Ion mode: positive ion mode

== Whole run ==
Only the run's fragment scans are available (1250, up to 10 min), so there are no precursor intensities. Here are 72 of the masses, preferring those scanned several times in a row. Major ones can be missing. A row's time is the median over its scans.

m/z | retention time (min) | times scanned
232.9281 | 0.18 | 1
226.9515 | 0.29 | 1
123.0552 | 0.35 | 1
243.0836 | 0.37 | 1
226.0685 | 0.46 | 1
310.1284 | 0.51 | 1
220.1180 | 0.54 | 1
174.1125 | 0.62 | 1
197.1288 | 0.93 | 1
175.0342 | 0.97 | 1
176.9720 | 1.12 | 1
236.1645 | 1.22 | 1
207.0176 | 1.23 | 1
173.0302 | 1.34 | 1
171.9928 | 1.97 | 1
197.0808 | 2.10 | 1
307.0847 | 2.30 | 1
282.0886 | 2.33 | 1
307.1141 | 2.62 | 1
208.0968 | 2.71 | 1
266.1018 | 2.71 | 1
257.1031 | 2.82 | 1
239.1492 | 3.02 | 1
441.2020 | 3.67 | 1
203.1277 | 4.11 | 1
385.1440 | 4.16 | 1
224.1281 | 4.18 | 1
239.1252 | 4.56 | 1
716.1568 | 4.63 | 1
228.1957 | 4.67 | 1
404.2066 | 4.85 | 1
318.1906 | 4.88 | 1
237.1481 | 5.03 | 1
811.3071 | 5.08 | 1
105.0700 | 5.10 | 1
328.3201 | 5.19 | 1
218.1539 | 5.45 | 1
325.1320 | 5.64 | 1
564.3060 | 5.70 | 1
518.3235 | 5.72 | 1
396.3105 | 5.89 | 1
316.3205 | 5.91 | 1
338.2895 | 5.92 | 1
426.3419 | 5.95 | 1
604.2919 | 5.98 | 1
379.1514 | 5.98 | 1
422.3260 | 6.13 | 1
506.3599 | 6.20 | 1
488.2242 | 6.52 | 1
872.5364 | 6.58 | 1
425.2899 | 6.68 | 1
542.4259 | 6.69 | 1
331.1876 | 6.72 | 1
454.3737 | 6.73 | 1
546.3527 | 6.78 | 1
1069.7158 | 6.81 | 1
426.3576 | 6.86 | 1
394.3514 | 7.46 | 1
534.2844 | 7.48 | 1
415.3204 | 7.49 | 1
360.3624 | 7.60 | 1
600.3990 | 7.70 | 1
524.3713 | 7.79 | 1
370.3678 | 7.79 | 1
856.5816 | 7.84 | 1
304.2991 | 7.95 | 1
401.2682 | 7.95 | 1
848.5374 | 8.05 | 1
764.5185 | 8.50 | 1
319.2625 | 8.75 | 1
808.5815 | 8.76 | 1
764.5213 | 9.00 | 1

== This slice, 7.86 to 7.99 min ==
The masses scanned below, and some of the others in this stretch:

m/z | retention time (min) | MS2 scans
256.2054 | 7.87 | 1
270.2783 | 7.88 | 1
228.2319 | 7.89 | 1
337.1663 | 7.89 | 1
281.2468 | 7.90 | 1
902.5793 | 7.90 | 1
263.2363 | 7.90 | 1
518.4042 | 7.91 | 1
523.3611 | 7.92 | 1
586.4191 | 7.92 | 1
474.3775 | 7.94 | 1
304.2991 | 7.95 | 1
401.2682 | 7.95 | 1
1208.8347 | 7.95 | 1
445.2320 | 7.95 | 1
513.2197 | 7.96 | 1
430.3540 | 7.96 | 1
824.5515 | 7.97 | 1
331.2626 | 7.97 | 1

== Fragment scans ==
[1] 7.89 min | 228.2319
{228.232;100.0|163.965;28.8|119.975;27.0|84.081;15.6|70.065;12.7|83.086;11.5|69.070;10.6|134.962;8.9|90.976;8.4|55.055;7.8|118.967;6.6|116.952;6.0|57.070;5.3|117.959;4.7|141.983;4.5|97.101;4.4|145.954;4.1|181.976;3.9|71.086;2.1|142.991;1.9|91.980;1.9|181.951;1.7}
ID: Tentative composition C14H30NO+. A better scan would help confirm this.

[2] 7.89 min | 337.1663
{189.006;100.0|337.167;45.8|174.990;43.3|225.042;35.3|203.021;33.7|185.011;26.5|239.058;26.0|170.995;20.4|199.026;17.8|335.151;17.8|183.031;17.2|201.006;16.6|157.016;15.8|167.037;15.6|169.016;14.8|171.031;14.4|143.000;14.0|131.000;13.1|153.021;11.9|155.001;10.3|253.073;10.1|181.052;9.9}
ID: Likely metal adduct ion. (p = 0.88)

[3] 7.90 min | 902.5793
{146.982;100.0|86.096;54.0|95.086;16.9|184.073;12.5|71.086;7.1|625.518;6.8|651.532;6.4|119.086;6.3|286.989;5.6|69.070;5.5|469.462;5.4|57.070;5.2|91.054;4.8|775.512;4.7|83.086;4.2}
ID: Low-mass fragments fit 119.086 C9H11+, 95.086 C7H11+, 86.096 C5H12N+, 71.086 C5H11+, 69.070 C5H9+, 57.070 C4H9+. No confident formula. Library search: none.

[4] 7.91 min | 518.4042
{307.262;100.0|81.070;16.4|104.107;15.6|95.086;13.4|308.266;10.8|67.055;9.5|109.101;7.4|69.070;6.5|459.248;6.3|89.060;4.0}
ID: Likely formula C28H52O7 ([M+NH4]+, ion C28H56NO7+). Much of the strong signal is not assigned to this ion.

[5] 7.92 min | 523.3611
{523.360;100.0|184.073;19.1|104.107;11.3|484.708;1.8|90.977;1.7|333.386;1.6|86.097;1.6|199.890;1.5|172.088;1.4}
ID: Appears at about the same time as scan 4, and the two masses fit one molecule, C28H52O7, as [M+NH4]+ there and [M+Na]+ here. Going by this scan only: Low-mass fragments fit 104.107 C5H14NO+, 86.097 C5H12N+. Possible markers: 104.107 (choline). No confident formula. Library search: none.

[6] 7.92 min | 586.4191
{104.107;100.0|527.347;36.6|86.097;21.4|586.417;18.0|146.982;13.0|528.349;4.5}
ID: Likely the lipid LPC O-22:1 (C30H62NO6P, [M+Na]+). (p = 0.89).
Peak formulas, by exact mass: 86.097 = C5H12N+ | 104.107 = C5H14NO+ | 146.982 = C2H5NaO4P+ | 527.347 = C27H53NaO6P+ (C3H9N lost) | 586.417 = precursor

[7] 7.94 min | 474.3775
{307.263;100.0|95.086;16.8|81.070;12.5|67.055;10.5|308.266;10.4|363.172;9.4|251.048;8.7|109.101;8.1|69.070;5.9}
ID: Likely formula C26H48O6 ([M+NH4]+, ion C26H52NO6+). Much of the strong signal is not assigned to this ion.

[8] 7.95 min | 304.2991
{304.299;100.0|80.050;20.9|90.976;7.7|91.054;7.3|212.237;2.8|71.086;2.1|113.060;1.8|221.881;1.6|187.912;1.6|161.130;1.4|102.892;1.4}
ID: [M]+ of C21H38N; a weak lead is Benzododecinium, CCCCCCCCCCCC[N+](C)(C)Cc1ccccc1 or something close to it. (p = 0.53).
Structure candidates for C21H38N [M]+, most likely first: Benzododecinium, CCCCCCCCCCCC[N+](C)(C)Cc1ccccc1 32% | Cetylpyridinium, CCCCCCCCCCCCCCCC[n+]1ccccc1 10% | something else 58%
Peak formulas, by exact mass: 71.086 = C5H11+ | 80.050 = C5H6N+ | 91.054 = C7H7+ | 212.237 = C14H30N+ (C7H8 lost) | 304.299 = precursor

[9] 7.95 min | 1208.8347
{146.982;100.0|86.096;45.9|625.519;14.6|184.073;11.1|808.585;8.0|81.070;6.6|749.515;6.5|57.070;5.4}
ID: Low-mass fragments fit 86.096 C5H12N+, 81.070 C6H9+, 57.070 C4H9+. No confident formula. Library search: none.

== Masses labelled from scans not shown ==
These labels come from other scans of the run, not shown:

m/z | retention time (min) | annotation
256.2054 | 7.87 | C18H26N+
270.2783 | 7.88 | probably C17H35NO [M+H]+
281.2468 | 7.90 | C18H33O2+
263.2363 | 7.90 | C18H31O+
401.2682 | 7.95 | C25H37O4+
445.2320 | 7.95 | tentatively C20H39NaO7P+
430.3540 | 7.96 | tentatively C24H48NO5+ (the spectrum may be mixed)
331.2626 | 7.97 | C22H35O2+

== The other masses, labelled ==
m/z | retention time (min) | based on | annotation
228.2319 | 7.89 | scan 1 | tentatively C14H30NO+
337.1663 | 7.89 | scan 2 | probably a metal adduct ion
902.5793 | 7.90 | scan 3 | no label
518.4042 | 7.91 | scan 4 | probably C28H52O7 [M+NH4]+ (the spectrum may be mixed)
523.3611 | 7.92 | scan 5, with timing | probably [M+Na]+ of the molecule that gives 518.4042 (C28H52O7)
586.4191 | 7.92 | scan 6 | likely LPC O-22:1, C30H62NO6P [M+Na]+
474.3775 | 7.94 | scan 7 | probably C26H48O6 [M+NH4]+ (the spectrum may be mixed)
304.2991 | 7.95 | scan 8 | tentatively Benzododecinium or an isomer, C21H38N [M]+, usually a lab contaminant
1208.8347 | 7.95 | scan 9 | no label
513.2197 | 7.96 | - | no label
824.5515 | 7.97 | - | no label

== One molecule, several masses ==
- At 7.91 min, 2 masses probably come from one molecule, C28H52O7: 518.4042 [M+NH4]+ and 523.3611 [M+Na]+.